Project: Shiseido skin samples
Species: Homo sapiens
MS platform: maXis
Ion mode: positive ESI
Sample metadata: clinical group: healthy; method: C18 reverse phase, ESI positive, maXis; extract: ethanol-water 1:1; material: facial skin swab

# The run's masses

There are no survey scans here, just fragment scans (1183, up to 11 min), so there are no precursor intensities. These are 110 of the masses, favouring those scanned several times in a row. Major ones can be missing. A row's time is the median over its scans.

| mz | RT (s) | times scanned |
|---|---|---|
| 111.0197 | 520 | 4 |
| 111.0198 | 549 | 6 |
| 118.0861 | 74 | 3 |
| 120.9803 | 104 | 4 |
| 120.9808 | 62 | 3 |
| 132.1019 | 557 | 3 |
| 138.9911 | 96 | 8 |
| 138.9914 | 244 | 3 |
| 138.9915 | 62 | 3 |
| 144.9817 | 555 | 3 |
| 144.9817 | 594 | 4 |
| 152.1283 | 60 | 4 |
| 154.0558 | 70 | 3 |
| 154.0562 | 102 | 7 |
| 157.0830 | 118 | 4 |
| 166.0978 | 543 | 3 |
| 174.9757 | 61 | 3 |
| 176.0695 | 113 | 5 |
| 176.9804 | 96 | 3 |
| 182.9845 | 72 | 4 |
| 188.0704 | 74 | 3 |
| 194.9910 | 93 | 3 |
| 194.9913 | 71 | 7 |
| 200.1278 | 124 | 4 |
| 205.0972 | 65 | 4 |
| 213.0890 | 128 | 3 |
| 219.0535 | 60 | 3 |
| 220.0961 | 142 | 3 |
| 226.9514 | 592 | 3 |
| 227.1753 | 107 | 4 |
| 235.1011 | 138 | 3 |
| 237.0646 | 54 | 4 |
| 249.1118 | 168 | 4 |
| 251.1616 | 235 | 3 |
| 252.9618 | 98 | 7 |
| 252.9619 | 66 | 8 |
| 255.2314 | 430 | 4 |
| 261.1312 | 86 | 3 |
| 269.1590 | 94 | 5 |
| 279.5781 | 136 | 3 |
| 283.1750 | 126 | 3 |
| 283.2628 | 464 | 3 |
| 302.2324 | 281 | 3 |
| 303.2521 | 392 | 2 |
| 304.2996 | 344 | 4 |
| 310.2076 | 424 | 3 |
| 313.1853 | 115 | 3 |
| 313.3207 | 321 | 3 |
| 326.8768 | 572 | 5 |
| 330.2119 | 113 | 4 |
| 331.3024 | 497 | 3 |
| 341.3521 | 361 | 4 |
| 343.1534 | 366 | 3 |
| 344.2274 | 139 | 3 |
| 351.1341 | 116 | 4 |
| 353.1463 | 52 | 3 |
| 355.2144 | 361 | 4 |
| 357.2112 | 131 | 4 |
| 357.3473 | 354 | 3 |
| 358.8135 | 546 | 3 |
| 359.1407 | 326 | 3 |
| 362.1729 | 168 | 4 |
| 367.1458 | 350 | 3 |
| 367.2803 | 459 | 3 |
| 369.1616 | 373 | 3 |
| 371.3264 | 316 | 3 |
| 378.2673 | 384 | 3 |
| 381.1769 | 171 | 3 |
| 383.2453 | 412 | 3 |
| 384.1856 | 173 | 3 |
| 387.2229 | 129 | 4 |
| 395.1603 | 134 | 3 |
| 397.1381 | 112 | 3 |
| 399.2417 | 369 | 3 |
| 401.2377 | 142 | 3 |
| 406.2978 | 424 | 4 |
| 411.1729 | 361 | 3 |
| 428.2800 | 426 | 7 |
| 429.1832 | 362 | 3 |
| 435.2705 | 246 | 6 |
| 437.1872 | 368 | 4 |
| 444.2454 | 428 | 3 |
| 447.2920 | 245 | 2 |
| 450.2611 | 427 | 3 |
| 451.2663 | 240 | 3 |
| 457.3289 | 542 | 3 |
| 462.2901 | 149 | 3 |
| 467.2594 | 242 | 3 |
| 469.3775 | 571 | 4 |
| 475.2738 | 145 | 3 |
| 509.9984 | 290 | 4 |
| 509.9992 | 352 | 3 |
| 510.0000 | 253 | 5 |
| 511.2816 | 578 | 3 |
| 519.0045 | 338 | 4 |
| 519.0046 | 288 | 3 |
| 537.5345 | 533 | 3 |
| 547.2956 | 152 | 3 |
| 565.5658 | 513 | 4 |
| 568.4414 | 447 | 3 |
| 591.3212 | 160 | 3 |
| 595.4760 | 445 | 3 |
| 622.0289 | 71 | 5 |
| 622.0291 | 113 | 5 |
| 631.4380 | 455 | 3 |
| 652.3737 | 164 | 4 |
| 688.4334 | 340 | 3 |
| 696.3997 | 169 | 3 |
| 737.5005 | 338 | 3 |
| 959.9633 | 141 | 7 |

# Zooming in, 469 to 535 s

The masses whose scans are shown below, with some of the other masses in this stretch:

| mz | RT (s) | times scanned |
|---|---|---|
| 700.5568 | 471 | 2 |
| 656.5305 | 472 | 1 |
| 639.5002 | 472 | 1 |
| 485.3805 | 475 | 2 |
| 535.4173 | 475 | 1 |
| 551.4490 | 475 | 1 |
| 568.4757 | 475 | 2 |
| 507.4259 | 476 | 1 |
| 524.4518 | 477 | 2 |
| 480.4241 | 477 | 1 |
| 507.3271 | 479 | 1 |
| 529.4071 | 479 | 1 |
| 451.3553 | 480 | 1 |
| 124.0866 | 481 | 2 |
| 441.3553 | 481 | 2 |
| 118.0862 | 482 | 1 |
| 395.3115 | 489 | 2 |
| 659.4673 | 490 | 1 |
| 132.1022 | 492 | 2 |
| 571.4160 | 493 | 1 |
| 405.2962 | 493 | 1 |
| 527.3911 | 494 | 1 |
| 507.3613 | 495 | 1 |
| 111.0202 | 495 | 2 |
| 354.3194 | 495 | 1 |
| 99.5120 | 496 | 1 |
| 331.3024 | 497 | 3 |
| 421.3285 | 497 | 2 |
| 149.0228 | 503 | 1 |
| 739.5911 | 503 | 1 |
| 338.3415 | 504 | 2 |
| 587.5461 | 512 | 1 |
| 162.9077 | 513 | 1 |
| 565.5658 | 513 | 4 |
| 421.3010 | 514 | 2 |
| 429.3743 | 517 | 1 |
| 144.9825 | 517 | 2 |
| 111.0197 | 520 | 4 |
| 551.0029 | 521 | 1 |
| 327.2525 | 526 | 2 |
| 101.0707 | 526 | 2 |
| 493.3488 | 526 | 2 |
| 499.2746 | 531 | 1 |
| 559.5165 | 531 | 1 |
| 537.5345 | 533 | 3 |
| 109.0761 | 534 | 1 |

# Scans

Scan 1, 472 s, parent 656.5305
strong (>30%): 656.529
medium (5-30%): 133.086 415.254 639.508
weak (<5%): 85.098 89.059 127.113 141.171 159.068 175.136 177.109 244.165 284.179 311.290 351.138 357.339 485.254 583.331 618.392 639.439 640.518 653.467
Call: Best ion formula, uncertain: C34H74NO10+.
Assigned peaks: 127.113: C8H15O+ | 357.339: C22H45O3+ | 415.254: C18H39O10+ | 639.508: C34H71O10+ loss of NH3 | 656.529: C34H74NO10+ precursor
Candidates for C34H70O10 [M+NH4]+, with the chance of each: CCCCCCCCCCCCCCCCOCCOCCOCCOCCOCCOCCOCCOCCOCCO (0.19) | something else (0.81)

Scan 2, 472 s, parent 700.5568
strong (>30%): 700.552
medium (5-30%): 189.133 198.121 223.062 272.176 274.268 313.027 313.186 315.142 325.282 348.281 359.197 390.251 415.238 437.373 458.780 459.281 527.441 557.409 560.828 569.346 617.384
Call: Best ion formula, uncertain: C36H78NO11+. A better scan would help confirm this.

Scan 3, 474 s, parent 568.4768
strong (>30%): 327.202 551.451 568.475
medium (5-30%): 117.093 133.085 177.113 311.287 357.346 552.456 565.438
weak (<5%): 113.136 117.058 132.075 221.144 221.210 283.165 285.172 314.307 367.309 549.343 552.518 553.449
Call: Tentatively CCCCCCCCCCCCCCCCOCCOCCOCCOCCOCCOCCOCCO or a related isomer (C30H62O8, [M+NH4]+). Likely class: Organooxygen compounds. A better scan would help confirm this.
Assigned peaks: 117.093: C6H13O2+ | 285.172: C15H25O5+ | 327.202: C14H31O8+ | 551.451: C30H63O8+ loss of NH3 | 568.475: C30H66NO8+ precursor

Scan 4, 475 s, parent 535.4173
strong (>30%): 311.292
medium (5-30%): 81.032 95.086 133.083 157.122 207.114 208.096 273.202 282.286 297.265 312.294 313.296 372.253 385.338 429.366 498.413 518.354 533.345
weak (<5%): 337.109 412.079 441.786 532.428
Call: Ion C29H59O8+, likely [M+H]+ of C29H58O8; structure open. Likely class: Glycerolipids. A better scan would help confirm this.
Assigned peaks: 81.032: C5H5O+ | 95.086: C7H11+ | 157.122: C9H17O2+ | 311.292: C20H39O2+

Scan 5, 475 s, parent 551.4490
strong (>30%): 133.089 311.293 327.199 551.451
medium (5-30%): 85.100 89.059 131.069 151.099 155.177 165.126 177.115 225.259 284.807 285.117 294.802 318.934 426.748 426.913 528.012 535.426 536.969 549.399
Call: Best ion formula, uncertain: C30H63O8+. This ion alone may not settle the call. Much of the strong signal is not assigned to this ion.

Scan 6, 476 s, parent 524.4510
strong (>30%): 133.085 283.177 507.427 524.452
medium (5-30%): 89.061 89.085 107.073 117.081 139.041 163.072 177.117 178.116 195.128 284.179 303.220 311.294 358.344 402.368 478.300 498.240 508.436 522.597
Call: [M+NH4]+ of C28H58O7; probably CCCCCCCCCCCCCCCCOCCOCCOCCOCCOCCOCCO or a near isomer.
Assigned peaks: 283.177: C12H27O7+ | 507.427: C28H59O7+ loss of NH3 | 524.452: C28H62NO7+ precursor

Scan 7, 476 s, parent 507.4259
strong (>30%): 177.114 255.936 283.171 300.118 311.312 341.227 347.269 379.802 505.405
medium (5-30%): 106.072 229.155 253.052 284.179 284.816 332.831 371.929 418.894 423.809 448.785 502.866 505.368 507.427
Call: Elutes with scan 6, and the two masses fit one molecule, C28H58O7, as [M+NH4]+ there and [M+H]+ here. So this ion is probably C28H59O7+.

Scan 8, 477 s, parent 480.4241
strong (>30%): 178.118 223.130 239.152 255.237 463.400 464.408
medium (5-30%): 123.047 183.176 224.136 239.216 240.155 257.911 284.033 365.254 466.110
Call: Best ion formula, uncertain: C26H58NO6+. A better scan would help confirm this.

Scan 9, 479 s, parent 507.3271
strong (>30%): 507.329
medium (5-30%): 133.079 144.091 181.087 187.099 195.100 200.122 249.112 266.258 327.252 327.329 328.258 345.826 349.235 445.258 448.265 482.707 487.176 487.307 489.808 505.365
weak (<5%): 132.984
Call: Best ion formula, uncertain: C27H48NaO7+. A better scan would help confirm this.
Assigned peaks: 181.087: C10H13O3+ | 327.329: C21H43O2+ | 507.329: C27H48NaO7+ precursor

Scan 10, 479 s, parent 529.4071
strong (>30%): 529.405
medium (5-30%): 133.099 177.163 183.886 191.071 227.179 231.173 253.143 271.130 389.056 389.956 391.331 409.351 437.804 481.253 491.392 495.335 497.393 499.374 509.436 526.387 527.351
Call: Comes out with scan 6, and together they fit one molecule, C28H58O7, as [M+NH4]+ there and [M+Na]+ here. The ion is then C28H58NaO7+.

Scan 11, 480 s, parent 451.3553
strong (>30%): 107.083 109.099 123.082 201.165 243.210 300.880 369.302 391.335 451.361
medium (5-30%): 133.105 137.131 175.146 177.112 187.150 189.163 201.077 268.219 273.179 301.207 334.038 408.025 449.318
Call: Ion formula C31H47O2+; adduct and structure open. A better scan would help confirm this.

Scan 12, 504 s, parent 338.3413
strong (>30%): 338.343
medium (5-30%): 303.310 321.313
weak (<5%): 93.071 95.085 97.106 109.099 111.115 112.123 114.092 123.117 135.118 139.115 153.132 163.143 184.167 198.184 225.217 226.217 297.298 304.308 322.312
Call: Ion C22H44NO+, likely [M+H]+ of C22H43NO; structure open. Likely class: Fatty Acyls.
Assigned peaks: 93.071: C7H9+ | 95.085: C7H11+ | 114.092: C6H12NO+ | 123.117: C9H15+ | 135.118: C10H15+ | 198.184: C12H24NO+ | 226.217: C14H28NO+ | 321.313: C22H41O+ loss of NH3 | 322.312: C21H40NO+ loss of CH4 | 338.343: C22H44NO+ precursor

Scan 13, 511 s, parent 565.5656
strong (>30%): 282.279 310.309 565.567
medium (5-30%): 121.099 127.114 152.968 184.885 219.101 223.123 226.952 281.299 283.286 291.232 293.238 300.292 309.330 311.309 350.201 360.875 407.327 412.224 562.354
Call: Tentatively N-[2-(hexadecanoylamino)ethyl]octadecanamide, CCCCCCCCCCCCCCCCCC(=O)NCCNC(=O)CCCCCCCCCCCCCCC or a related isomer (C36H72N2O2, [M+H]+). A better scan would help confirm this.
Assigned peaks: 121.099: C4H13N2O2+ | 282.279: C18H36NO+ | 291.232: C19H31O2+ | 300.292: C18H38NO2+ | 309.330: C20H41N2+ | 310.309: C20H40NO+ | 311.309: C19H39N2O+ | 565.567: C36H73N2O2+ precursor

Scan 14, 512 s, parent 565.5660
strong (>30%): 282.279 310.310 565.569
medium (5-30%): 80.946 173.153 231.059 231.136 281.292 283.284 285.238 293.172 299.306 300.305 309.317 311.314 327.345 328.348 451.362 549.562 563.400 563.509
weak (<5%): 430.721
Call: Tentatively N-[2-(hexadecanoylamino)ethyl]octadecanamide, CCCCCCCCCCCCCCCCCC(=O)NCCNC(=O)CCCCCCCCCCCCCCC or a related isomer (C36H72N2O2, [M+H]+). A better scan would help confirm this.
Assigned peaks: 173.153: C10H21O2+ | 282.279: C18H36NO+ | 299.306: C18H39N2O+ | 309.317: C21H41O+ | 310.310: C20H40NO+ | 565.569: C36H73N2O2+ precursor

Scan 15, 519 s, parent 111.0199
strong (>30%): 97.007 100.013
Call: Best ion formula, uncertain: C2H8O3P+. A better scan would help confirm this.

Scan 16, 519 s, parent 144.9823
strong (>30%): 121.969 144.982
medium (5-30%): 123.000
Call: Ion formula C5H2N2NaS+; adduct and structure open. A better scan would help confirm this.

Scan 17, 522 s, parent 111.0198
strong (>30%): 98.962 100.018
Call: Best ion formula, uncertain: C2H8O3P+. A better scan would help confirm this.

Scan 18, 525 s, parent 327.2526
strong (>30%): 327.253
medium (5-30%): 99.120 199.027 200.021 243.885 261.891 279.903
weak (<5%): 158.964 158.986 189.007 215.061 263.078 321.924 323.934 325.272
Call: Best ion formula, uncertain: C19H35O4+. A better scan would help confirm this.

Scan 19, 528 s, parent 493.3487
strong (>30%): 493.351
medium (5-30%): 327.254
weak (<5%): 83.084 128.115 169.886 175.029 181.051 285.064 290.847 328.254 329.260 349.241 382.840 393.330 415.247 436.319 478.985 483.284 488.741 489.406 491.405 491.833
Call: Best ion formula, uncertain: C27H50NaO6+.

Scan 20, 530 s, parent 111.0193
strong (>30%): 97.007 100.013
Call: Best ion formula, uncertain: C2H8O3P+. A better scan would help confirm this.

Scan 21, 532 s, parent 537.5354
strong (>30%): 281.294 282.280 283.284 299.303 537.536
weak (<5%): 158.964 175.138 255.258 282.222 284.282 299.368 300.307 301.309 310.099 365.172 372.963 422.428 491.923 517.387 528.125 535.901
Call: Tentatively N-[2-(hexadecanoylamino)ethyl]hexadecanamide, CCCCCCCCCCCCCCCC(=O)NCCNC(=O)CCCCCCCCCCCCCCC or a related isomer (C34H68N2O2, [M+H]+).
Assigned peaks: 281.294: C18H37N2+ | 282.280: C18H36NO+ | 299.303: C18H39N2O+ | 537.536: C34H69N2O2+ precursor

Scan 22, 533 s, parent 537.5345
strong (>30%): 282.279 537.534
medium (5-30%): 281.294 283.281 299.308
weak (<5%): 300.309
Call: Tentatively N-[2-(hexadecanoylamino)ethyl]hexadecanamide, CCCCCCCCCCCCCCCC(=O)NCCNC(=O)CCCCCCCCCCCCCCC or a related isomer (C34H68N2O2, [M+H]+).
Assigned peaks: 281.294: C18H37N2+ | 282.279: C18H36NO+ | 299.308: C18H39N2O+ | 537.534: C34H69N2O2+ precursor

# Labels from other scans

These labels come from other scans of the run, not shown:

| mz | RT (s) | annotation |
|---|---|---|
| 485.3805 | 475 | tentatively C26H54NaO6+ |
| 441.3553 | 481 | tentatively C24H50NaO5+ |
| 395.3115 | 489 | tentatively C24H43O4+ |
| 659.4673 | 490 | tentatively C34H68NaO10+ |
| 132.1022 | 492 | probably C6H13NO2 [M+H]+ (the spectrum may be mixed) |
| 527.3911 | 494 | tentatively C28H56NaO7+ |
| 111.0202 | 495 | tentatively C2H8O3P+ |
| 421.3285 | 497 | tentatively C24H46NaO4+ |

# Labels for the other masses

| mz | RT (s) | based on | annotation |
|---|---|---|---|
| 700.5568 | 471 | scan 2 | tentatively C36H78NO11+ |
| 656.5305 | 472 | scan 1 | tentatively C34H74NO10+ |
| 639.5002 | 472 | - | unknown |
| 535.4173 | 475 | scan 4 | probably C29H58O8 [M+H]+ |
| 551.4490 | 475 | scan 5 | tentatively C30H63O8+ (the spectrum may be mixed) |
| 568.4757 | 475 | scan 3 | tentatively CCCCCCCCCCCCCCCCOCCOCCOCCOCCOCCOCCOCCO or an isomer, C30H62O8 [M+NH4]+, usually a lab contaminant |
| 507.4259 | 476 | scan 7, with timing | probably [M+H]+ of the molecule that gives 524.4518 (likely CCCCCCCCCCCCCCCCOCCOCCOCCOCCOCCOCCO or an isomer), usually a lab contaminant |
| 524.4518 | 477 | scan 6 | likely CCCCCCCCCCCCCCCCOCCOCCOCCOCCOCCOCCO or an isomer, C28H58O7 [M+NH4]+, usually a lab contaminant |
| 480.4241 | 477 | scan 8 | tentatively C26H58NO6+ |
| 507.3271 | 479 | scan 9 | tentatively C27H48NaO7+ |
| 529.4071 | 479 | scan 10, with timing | probably [M+Na]+ of the molecule that gives 524.4518 (likely CCCCCCCCCCCCCCCCOCCOCCOCCOCCOCCOCCO or an isomer), usually a lab contaminant |
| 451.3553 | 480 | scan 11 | probably C31H47O2+ |
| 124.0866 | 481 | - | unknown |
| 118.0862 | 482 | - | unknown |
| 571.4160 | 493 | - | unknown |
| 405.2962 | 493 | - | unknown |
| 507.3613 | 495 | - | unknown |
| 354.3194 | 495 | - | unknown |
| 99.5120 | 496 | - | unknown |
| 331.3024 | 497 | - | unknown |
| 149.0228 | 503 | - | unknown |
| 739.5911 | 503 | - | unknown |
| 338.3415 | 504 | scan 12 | probably C22H43NO [M+H]+ |
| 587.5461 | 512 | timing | probably [M+Na]+ of the molecule that gives 565.5658 (tentatively N-[2-(hexadecanoylamino)ethyl]octadecanamide or an isomer), usually a lab contaminant |
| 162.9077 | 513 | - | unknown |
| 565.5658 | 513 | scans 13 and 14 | tentatively N-[2-(hexadecanoylamino)ethyl]octadecanamide or an isomer, C36H72N2O2 [M+H]+, usually a lab contaminant |
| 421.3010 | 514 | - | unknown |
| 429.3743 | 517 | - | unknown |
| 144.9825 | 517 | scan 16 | probably C5H2N2NaS+ |
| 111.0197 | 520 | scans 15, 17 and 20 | tentatively C2H8O3P+ |
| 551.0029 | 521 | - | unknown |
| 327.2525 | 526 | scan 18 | tentatively C19H35O4+ |
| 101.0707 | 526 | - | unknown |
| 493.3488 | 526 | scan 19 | tentatively C27H50NaO6+ |
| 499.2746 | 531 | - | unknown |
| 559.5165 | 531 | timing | probably [M+Na]+ of the molecule that gives 537.5345 (tentatively N-[2-(hexadecanoylamino)ethyl]hexadecanamide or an isomer), usually a lab contaminant |
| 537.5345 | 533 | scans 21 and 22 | tentatively N-[2-(hexadecanoylamino)ethyl]hexadecanamide or an isomer, C34H68N2O2 [M+H]+, usually a lab contaminant |
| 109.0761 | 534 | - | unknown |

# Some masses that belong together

- At 477 s, 3 masses probably come from one molecule, likely CCCCCCCCCCCCCCCCOCCOCCOCCOCCOCCOCCO or an isomer (C28H58O7), usually a lab contaminant: 524.4518 [M+NH4]+, 507.4259 [M+H]+ and 529.4071 [M+Na]+.
- At 513 s, 2 masses probably come from one molecule, tentatively N-[2-(hexadecanoylamino)ethyl]octadecanamide or an isomer (C36H72N2O2), usually a lab contaminant: 565.5658 [M+H]+ and 587.5461 [M+Na]+.
- At 533 s, 2 masses probably come from one molecule, tentatively N-[2-(hexadecanoylamino)ethyl]hexadecanamide or an isomer (C34H68N2O2), usually a lab contaminant: 537.5345 [M+H]+ and 559.5165 [M+Na]+.